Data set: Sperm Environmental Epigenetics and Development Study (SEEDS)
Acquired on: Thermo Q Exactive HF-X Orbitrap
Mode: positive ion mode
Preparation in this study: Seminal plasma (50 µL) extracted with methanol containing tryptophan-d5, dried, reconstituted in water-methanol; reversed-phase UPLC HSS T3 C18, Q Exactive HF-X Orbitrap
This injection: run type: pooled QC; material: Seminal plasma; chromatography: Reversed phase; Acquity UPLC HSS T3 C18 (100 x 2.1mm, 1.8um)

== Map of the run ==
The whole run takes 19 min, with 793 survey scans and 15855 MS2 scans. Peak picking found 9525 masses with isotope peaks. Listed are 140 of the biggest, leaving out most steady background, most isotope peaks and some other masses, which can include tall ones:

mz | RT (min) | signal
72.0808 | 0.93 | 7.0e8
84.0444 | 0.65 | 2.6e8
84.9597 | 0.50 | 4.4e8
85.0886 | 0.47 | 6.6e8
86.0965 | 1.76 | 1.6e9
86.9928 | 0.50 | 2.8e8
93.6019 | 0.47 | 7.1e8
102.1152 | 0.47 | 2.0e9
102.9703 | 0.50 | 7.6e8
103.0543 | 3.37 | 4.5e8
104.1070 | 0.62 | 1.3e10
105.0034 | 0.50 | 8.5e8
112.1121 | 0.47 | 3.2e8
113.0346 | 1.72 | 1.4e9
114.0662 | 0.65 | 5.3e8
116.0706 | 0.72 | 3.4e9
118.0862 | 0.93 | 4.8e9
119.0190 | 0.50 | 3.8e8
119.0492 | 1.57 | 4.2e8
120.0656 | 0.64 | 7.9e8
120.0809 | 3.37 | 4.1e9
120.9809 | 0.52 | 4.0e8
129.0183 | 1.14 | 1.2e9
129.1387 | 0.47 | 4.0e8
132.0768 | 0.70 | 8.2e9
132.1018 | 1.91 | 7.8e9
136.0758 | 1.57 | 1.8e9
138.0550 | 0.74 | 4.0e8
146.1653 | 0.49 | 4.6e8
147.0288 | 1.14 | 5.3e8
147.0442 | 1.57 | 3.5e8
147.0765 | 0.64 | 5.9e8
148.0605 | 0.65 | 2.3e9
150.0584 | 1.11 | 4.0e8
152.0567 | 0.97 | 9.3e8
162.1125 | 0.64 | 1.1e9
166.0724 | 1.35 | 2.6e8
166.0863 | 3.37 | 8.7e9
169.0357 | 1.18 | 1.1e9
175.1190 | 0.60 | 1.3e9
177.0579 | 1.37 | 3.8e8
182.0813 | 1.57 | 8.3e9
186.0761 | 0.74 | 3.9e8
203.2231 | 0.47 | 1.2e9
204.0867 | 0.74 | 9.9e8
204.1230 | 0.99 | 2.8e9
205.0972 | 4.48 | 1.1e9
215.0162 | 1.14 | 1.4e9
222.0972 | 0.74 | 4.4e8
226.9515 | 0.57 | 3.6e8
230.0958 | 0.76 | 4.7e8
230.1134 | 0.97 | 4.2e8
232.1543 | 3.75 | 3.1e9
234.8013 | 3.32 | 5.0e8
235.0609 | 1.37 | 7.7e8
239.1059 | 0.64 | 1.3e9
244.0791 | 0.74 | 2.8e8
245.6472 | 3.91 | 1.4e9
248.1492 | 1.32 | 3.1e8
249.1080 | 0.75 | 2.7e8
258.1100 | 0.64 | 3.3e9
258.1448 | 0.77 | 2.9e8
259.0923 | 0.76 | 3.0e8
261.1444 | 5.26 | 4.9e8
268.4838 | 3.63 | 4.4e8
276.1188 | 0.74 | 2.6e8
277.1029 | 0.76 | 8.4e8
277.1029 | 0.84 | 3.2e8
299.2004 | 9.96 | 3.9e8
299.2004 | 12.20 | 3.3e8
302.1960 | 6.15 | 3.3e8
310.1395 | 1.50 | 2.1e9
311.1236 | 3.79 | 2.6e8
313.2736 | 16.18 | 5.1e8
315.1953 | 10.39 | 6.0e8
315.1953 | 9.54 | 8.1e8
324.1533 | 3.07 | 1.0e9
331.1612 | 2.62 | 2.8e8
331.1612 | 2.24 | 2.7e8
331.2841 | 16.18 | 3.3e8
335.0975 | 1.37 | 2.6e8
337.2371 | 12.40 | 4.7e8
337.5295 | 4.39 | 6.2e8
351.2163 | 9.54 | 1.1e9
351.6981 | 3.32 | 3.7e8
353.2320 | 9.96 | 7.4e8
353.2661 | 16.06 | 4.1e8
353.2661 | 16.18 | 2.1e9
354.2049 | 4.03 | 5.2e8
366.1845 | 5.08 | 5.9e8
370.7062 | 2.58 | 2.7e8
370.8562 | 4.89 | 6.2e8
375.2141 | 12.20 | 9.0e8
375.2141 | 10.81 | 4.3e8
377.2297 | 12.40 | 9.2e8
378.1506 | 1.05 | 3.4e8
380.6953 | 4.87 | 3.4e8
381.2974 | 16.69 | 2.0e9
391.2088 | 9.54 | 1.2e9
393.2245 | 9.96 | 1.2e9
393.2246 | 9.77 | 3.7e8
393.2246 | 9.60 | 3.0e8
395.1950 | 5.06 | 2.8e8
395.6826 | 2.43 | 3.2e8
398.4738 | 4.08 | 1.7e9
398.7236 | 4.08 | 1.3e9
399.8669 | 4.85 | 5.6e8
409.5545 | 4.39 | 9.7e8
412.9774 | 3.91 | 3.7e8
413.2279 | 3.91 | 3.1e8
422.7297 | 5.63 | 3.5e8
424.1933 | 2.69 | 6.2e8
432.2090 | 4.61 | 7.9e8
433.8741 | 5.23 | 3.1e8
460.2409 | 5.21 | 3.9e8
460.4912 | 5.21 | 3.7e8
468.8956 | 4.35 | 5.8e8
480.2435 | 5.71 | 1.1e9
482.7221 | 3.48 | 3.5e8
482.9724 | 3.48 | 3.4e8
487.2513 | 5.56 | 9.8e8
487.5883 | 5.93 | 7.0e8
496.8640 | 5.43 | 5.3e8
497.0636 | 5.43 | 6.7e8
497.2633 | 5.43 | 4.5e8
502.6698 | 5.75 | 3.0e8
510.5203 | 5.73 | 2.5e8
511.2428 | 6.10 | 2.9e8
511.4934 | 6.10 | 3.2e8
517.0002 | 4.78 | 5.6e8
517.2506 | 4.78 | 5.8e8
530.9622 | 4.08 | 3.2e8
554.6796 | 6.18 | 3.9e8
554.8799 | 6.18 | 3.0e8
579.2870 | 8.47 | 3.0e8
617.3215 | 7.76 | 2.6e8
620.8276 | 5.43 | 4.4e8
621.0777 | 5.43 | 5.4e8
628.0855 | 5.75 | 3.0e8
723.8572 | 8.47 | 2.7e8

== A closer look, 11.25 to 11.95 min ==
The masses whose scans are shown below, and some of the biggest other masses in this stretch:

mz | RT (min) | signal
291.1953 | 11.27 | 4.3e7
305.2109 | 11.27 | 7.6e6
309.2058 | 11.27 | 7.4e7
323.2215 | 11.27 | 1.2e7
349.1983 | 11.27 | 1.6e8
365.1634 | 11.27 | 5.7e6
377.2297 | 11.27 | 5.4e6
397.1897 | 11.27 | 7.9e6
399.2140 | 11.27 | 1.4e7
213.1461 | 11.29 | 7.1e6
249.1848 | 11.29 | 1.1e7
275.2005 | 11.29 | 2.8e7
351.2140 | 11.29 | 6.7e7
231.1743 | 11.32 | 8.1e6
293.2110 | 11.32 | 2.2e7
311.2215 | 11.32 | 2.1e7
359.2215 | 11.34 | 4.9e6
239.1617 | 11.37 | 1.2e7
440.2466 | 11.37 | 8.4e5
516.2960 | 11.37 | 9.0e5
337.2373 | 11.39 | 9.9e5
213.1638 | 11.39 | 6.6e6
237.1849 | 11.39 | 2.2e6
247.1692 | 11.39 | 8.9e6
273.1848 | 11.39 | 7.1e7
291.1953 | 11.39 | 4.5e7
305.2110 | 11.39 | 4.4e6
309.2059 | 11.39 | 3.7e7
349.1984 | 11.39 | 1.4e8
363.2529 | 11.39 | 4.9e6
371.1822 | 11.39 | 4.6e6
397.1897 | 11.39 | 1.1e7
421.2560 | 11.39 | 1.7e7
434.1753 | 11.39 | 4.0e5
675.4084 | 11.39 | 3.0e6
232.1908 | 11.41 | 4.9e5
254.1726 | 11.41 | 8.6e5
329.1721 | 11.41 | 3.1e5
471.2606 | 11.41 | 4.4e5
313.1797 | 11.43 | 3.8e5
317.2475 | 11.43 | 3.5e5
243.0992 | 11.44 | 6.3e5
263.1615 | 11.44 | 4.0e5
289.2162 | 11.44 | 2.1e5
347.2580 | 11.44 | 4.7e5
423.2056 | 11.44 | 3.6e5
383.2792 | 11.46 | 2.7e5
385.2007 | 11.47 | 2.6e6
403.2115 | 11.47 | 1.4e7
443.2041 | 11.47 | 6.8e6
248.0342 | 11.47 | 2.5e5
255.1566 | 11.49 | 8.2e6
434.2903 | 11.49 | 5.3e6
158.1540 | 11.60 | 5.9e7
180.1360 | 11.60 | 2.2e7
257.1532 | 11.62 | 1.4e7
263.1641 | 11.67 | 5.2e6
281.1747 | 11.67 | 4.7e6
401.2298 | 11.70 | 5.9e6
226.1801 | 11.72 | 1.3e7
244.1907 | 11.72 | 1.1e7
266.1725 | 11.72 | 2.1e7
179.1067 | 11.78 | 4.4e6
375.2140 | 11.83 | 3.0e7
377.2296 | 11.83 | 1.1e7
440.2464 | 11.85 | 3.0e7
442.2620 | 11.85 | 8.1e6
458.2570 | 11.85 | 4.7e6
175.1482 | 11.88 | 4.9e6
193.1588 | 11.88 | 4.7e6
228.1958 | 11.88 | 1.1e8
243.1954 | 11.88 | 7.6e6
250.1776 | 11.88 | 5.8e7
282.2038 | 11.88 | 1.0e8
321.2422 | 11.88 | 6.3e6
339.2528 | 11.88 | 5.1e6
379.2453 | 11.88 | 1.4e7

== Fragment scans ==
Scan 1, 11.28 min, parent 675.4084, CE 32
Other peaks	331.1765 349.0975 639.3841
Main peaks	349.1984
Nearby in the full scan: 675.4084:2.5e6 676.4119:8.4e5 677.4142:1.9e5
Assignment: Ion formula C36H60NaO10+; adduct and structure open. A better scan would help confirm this. Confidence 0.92.
Peak assignments: 331.1765 = C16H27O7+ | 349.1984 = C18H30NaO5+

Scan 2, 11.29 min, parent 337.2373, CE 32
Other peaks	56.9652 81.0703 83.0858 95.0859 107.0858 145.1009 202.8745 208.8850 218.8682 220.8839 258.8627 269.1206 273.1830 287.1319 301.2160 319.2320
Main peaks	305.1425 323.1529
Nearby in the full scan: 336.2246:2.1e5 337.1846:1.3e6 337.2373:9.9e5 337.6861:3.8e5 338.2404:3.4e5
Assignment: Likely formula C20H32O4 ([M+H]+, ion C20H33O4+). Some main peaks are unassigned, so the spectrum may be mixed. The spectrum may be mixed.

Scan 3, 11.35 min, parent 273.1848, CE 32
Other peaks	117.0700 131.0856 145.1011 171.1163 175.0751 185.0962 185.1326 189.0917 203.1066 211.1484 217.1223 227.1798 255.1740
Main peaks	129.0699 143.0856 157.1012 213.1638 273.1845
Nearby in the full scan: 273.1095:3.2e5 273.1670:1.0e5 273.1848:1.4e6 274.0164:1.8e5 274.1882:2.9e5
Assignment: Ion formula C18H25O2+; adduct and structure open. Confidence 0.99.
Peak assignments: 117.0700 = C9H9+ (C9H16O2 lost) | 129.0699 = C10H9+ (C8H16O2 lost) | 131.0856 = C10H11+ (C8H14O2 lost) | 143.0856 = C11H11+ (C7H14O2 lost) | 145.1011 = C11H13+ (C7H12O2 lost) | 157.1012 = C12H13+ (C6H12O2 lost) | 171.1163 = C13H15+ (C5H10O2 lost) | 175.0751 = C11H11O2+ (C7H14 lost) | 185.0962 = C13H13O+ (C5H12O lost) | 185.1326 = C14H17+ (C4H8O2 lost) | 189.0917 = C12H13O2+ (C6H12 lost) | 203.1066 = C13H15O2+ (C5H10 lost) | 211.1484 = C16H19+ (C2H6O2 lost) | 213.1638 = C16H21+ (C2H4O2 lost) | 217.1223 = C14H17O2+ (C4H8 lost) | 227.1798 = C17H23+ (CH2O2 lost) | 255.1740 = C18H23O+ (H2O lost) | 273.1845 = C18H25O2+ precursor

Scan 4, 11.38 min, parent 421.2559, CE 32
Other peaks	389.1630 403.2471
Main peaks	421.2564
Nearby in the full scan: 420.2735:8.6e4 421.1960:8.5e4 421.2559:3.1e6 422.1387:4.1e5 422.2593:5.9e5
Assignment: Likely formula C22H38O6 ([M+Na]+, ion C22H38NaO6+). Confidence 0.88.
Peak assignments: 403.2471 = C22H36NaO5+ (H2O lost) | 421.2564 = C22H38NaO6+ precursor

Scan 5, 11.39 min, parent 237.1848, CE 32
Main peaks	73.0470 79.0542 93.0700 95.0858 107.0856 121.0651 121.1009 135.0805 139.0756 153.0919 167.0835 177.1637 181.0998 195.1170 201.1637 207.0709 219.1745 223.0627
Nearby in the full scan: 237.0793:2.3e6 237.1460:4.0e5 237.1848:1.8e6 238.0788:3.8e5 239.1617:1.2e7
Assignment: Ion formula C15H25O2+; adduct and structure open. Confidence 1.00. The spectrum may be mixed.
Peak assignments: 79.0542 = C6H7+ (C9H18O2 lost) | 93.0700 = C7H9+ (C8H16O2 lost) | 95.0858 = C7H11+ (C8H14O2 lost) | 107.0856 = C8H11+ (C7H14O2 lost) | 121.0651 = C8H9O+ (C7H16O lost) | 121.1009 = C9H13+ (C6H12O2 lost) | 135.0805 = C9H11O+ (C6H14O lost) | 139.0756 = C8H11O2+ (C7H14 lost) | 153.0919 = C9H13O2+ (C6H12 lost) | 177.1637 = C13H21+ (C2H4O2 lost) | 201.1637 = C15H21+ (2 H2O lost) | 219.1745 = C15H23O+ (H2O lost)

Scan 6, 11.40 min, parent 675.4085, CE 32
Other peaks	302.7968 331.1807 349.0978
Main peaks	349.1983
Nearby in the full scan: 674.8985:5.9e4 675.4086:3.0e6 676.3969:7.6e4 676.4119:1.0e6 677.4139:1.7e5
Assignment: Tentative composition C36H60NaO10+. Confidence 0.81.
Peak assignments: 349.1983 = C18H30NaO5+

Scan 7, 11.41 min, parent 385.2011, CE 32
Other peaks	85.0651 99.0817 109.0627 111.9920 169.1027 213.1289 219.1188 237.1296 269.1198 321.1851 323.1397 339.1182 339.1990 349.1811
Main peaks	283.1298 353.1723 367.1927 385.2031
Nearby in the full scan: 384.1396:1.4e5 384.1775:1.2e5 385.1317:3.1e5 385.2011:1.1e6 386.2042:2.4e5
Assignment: Ion formula C23H29O5+; adduct and structure open. A better scan would help confirm this.

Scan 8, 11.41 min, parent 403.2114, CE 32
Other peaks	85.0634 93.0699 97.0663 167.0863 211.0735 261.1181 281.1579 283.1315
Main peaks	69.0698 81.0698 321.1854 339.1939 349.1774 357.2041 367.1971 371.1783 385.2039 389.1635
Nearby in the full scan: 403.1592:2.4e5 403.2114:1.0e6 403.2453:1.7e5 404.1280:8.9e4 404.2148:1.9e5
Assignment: Fragments with one fitting formula: 93.0699 C7H9+, 81.0698 C6H9+, 69.0698 C5H9+.

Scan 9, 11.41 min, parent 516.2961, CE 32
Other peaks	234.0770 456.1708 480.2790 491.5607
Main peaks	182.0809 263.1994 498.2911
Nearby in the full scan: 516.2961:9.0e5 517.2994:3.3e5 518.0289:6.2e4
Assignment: Ion formula C29H42NO7+; adduct and structure open. A better scan would help confirm this.

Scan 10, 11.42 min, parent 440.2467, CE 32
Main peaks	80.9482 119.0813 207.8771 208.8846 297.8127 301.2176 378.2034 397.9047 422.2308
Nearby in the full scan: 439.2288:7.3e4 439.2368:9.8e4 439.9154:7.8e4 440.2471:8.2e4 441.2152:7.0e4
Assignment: Tentative composition C23H38NO5S+.

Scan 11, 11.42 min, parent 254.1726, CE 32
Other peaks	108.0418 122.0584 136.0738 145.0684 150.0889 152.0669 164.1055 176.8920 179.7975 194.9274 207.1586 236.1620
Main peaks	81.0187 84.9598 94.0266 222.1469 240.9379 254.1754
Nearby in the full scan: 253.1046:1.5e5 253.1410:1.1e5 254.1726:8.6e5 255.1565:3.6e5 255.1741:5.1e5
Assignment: Precursor loses H2O to 236.1620, CH4O to 222.1469.

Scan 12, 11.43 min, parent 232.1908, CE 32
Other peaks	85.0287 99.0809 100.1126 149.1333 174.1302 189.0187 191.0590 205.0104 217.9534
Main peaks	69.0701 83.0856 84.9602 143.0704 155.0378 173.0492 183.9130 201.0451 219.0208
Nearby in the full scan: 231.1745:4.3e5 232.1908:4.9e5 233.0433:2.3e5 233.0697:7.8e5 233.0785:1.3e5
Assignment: Ion formula C12H26NO3+; adduct and structure open. Another ion of the same compound would help confirm this. Some main peaks are unassigned, so the spectrum may be mixed.

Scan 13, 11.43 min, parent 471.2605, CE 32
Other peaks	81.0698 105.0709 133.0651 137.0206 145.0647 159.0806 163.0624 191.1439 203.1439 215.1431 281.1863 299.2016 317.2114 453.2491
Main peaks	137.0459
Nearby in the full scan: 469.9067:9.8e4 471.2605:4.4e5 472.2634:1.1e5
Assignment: Tentative composition C25H35N4O5+. A better scan would help confirm this. Confidence 0.72.
Peak assignments: 137.0459 = C5H5N4O+ | 159.0806 = C11H11O+ | 215.1431 = C15H19O+ | 281.1863 = C15H25N2O3+ (C10H10N2O2 lost) | 299.2016 = C20H27O2+ (C5H8N4O3 lost) | 453.2491 = C25H33N4O4+ (H2O lost)

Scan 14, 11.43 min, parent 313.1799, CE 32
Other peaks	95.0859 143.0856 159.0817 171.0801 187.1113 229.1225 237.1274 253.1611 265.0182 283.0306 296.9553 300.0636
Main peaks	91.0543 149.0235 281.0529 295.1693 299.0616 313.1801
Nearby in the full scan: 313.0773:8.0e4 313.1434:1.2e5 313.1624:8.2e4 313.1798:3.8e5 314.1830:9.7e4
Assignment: Fragments with one fitting formula: 143.0856 C11H11+, 95.0859 C7H11+, 91.0543 C7H7+. The spectrum may be mixed.

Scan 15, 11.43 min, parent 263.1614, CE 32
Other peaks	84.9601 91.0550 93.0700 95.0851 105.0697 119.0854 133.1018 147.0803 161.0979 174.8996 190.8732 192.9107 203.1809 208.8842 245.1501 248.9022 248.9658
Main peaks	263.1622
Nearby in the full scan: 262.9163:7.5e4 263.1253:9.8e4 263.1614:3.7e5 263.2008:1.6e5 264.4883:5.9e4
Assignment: Reads as inorganic or metal-containing ion. A better scan would help confirm this. Confidence 0.78.

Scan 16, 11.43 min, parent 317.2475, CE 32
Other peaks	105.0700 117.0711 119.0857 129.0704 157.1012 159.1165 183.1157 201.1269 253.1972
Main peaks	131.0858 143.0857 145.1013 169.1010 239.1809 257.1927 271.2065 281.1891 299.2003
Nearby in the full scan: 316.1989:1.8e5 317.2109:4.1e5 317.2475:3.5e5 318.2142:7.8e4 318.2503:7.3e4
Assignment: Ion formula C21H33O2+; adduct and structure open. Confidence 1.00. The spectrum may be mixed.
Peak assignments: 105.0700 = C8H9+ | 119.0857 = C9H11+ (C12H22O2 lost) | 129.0704 = C10H9+ (C11H24O2 lost) | 131.0858 = C10H11+ (C11H22O2 lost) | 143.0857 = C11H11+ (C10H22O2 lost) | 145.1013 = C11H13+ (C10H20O2 lost) | 157.1012 = C12H13+ (C9H20O2 lost) | 159.1165 = C12H15+ (C9H18O2 lost) | 169.1010 = C13H13+ | 201.1269 = C14H17O+ (C7H16O lost) | 271.2065 = C19H27O+ (C2H6O lost)

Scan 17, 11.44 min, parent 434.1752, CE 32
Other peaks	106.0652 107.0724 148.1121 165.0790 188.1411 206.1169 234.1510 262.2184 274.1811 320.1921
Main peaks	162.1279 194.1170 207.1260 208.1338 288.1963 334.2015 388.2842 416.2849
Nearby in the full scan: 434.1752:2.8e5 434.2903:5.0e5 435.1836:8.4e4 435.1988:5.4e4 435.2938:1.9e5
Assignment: Fragments with one fitting formula: 162.1279 C11H16N+, 148.1121 C10H14N+, 106.0652 C7H8N+. The spectrum may be mixed.

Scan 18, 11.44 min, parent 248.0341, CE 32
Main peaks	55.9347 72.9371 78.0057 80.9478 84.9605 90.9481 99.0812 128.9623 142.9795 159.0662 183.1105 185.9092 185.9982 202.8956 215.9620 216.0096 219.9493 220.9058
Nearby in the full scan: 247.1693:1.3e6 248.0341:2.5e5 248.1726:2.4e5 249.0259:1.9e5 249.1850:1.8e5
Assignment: Reads as inorganic or metal-containing ion. Confidence 0.80. The spectrum may be mixed.

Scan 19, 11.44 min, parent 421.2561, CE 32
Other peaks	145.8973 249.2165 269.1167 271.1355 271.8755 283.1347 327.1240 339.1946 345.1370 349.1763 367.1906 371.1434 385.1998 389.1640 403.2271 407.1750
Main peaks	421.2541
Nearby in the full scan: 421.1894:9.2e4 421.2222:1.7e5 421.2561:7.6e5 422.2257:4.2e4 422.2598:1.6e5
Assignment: Tentative composition C22H38NaO6+. A better scan would help confirm this.

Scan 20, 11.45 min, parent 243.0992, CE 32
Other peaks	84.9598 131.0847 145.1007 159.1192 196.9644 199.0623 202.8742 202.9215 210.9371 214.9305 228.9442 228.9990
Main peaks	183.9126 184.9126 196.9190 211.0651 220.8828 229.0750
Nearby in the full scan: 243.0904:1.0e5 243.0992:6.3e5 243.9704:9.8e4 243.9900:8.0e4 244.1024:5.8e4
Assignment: Fragments with one fitting formula: 145.1007 C11H13+.

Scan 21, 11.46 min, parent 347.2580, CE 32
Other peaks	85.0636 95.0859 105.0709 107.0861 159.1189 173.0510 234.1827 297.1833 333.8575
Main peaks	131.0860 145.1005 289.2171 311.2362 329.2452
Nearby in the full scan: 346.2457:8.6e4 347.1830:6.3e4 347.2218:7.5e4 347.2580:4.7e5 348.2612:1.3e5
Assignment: Ion formula C22H35O3+; adduct and structure open.

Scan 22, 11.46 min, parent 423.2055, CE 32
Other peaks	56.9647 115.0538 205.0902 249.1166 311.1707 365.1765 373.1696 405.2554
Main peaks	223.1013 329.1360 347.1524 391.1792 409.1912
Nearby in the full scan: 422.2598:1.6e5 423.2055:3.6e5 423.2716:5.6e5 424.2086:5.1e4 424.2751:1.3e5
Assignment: Precursor loses CH4O to 391.1792. Fragments with one fitting formula: 115.0538 C9H7+. The spectrum may be mixed.

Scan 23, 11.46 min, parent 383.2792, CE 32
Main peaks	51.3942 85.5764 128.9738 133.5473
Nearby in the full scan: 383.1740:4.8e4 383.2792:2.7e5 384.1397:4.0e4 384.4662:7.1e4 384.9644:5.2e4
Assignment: Ion formula C22H39O5+; adduct and structure open. A better scan would help confirm this.

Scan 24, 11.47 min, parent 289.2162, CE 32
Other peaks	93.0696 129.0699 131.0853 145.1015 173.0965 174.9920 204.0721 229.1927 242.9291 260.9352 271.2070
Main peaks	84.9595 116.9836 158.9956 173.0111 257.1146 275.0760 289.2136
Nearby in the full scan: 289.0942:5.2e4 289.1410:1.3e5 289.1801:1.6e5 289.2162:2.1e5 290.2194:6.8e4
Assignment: Tentative composition C19H29O2+. Some main peaks are unassigned, so the spectrum may be mixed. The spectrum may be mixed.

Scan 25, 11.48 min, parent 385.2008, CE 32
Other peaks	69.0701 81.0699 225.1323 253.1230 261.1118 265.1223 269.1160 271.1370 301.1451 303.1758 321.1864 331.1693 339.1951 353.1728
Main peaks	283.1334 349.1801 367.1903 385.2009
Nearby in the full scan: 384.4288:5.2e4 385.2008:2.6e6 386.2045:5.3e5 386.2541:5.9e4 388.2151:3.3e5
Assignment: Ion formula C23H29O5+; adduct and structure open. Confidence 0.96.
Peak assignments: 69.0701 = C5H9+ | 81.0699 = C6H9+ | 253.1230 = C17H17O2+ (C6H12O3 lost) | 261.1118 = C15H17O4+ (C8H12O lost) | 265.1223 = C18H17O2+ (C5H12O3 lost) | 283.1334 = C18H19O3+ (C5H10O2 lost) | 321.1864 = C22H25O2+ (CH2O2 + H2O lost) | 331.1693 = C23H23O2+ (3 H2O lost) | 339.1951 = C22H27O3+ (CH2O2 lost) | 349.1801 = C23H25O3+ (2 H2O lost) | 367.1903 = C23H27O4+ (H2O lost) | 385.2009 = C23H29O5+ precursor

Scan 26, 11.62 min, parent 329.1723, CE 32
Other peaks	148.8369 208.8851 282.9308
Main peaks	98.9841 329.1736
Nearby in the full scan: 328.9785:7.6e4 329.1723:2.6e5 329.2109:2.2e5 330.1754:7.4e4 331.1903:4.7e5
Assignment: Tentative composition C18H26NaO4+. A better scan would help confirm this. Confidence 0.87. The spectrum may be mixed.

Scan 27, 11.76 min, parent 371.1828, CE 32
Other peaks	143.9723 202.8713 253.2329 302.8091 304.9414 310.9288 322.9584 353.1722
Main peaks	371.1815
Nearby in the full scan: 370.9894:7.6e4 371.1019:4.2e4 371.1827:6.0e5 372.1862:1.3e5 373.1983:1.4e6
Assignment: Tentative composition C20H28NaO5+. A better scan would help confirm this.

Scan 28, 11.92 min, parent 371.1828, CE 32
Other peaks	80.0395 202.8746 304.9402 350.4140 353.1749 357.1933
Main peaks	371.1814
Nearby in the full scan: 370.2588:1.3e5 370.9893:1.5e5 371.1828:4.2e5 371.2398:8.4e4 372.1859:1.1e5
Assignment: Tentative composition C20H28NaO5+. A better scan would help confirm this.

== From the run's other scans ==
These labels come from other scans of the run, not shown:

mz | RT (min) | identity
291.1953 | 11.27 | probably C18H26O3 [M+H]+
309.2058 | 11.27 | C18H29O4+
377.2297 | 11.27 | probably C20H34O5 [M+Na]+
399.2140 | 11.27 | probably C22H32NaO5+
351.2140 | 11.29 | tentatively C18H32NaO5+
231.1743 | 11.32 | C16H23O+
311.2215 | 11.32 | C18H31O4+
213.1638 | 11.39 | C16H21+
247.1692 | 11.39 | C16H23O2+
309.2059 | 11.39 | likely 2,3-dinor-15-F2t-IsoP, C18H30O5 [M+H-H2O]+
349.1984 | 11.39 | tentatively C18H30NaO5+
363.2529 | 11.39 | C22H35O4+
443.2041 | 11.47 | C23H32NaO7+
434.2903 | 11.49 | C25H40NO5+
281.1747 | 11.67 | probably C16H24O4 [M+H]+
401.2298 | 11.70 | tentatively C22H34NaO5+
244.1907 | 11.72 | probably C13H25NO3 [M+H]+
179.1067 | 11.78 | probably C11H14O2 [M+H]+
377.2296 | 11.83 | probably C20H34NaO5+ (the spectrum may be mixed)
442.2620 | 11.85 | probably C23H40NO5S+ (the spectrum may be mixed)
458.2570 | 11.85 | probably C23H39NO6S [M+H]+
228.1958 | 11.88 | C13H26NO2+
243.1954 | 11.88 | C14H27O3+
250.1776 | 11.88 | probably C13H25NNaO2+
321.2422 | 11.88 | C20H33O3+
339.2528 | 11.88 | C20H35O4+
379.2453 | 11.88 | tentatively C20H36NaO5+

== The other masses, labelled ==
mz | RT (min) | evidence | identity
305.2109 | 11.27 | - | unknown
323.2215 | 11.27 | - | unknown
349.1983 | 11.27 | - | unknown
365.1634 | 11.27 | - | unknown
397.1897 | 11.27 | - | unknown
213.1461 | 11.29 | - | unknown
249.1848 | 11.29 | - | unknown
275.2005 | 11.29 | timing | probably [M+H-2H2O]+ of the molecule that gives 311.2215 (C18H30O4)
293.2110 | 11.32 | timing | probably [M+H-H2O]+ of the molecule that gives 311.2215 (C18H30O4)
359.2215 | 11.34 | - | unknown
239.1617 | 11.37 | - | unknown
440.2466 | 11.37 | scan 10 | tentatively C23H38NO5S+
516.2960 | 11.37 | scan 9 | probably C29H42NO7+
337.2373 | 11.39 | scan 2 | probably C20H32O4 [M+H]+ (the spectrum may be mixed)
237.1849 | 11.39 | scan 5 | C15H25O2+ (the spectrum may be mixed)
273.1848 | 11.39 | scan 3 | C18H25O2+
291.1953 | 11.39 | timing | probably [M+H-2H2O]+ of the molecule that gives 309.2059 (likely 2,3-dinor-15-F2t-IsoP)
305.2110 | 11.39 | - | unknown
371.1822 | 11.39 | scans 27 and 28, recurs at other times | tentatively C20H28NaO5+ (perhaps background, or a peak's tail)
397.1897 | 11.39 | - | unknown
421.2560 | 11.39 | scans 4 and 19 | probably C22H38O6 [M+Na]+
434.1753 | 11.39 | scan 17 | unknown
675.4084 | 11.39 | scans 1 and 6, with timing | probably [2M+Na]+ of the molecule that gives 309.2059 (likely 2,3-dinor-15-F2t-IsoP)
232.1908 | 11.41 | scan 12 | probably C12H26NO3+ (the spectrum may be mixed)
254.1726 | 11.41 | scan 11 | unknown
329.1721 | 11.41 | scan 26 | tentatively C18H26NaO4+ (the spectrum may be mixed)
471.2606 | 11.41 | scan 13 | tentatively C25H35N4O5+
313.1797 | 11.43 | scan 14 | unknown
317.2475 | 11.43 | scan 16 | C21H33O2+ (the spectrum may be mixed)
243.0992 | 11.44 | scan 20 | unknown
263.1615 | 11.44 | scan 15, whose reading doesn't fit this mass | unknown
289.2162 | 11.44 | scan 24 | tentatively C19H29O2+ (the spectrum may be mixed)
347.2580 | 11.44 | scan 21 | probably C22H35O3+
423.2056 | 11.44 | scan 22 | unknown
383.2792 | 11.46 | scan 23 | probably C22H39O5+
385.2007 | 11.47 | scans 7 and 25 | probably C23H29O5+
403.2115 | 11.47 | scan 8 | unknown
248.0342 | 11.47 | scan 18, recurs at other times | probably an inorganic or metal-containing ion (perhaps background, or a peak's tail)
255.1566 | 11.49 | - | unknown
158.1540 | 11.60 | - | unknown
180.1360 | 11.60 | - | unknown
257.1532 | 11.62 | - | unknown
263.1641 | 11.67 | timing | probably [M+H-H2O]+ of the molecule that gives 281.1747 (C16H24O4)
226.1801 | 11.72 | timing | probably [M+H-H2O]+ of the molecule that gives 244.1907 (C13H25NO3)
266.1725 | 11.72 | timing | probably [M+Na]+ of the molecule that gives 244.1907 (C13H25NO3)
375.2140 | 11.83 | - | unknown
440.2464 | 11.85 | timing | probably [M+H-H2O]+ of the molecule that gives 458.2570 (C23H39NO6S)
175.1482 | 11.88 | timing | probably [M+H-2H2O]+ of the molecule that gives 228.1958 (C13H22O2)
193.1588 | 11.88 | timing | probably [M+H-H2O]+ of the molecule that gives 228.1958 (C13H22O2)
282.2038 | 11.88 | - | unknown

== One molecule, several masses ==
- At 11.32 min, 3 masses probably come from one molecule, C18H30O4: 311.2215 [M+H]+, 293.2110 [M+H-H2O]+ and 275.2005 [M+H-2H2O]+.
- At 11.39 min, 3 masses probably come from one molecule, likely 2,3-dinor-15-F2t-IsoP (C18H30O5): 309.2059 [M+H-H2O]+, 291.1953 [M+H-2H2O]+ and 675.4084 [2M+Na]+.
- At 11.67 min, 2 masses probably come from one molecule, C16H24O4: 281.1747 [M+H]+ and 263.1641 [M+H-H2O]+.
- At 11.72 min, 3 masses probably come from one molecule, C13H25NO3: 244.1907 [M+H]+, 266.1725 [M+Na]+ and 226.1801 [M+H-H2O]+.
- At 11.85 min, 2 masses probably come from one molecule, C23H39NO6S: 458.2570 [M+H]+ and 440.2464 [M+H-H2O]+.
- At 11.88 min, 3 masses probably come from one molecule, C13H22O2: 228.1958 [M+NH4]+, 193.1588 [M+H-H2O]+ and 175.1482 [M+H-2H2O]+.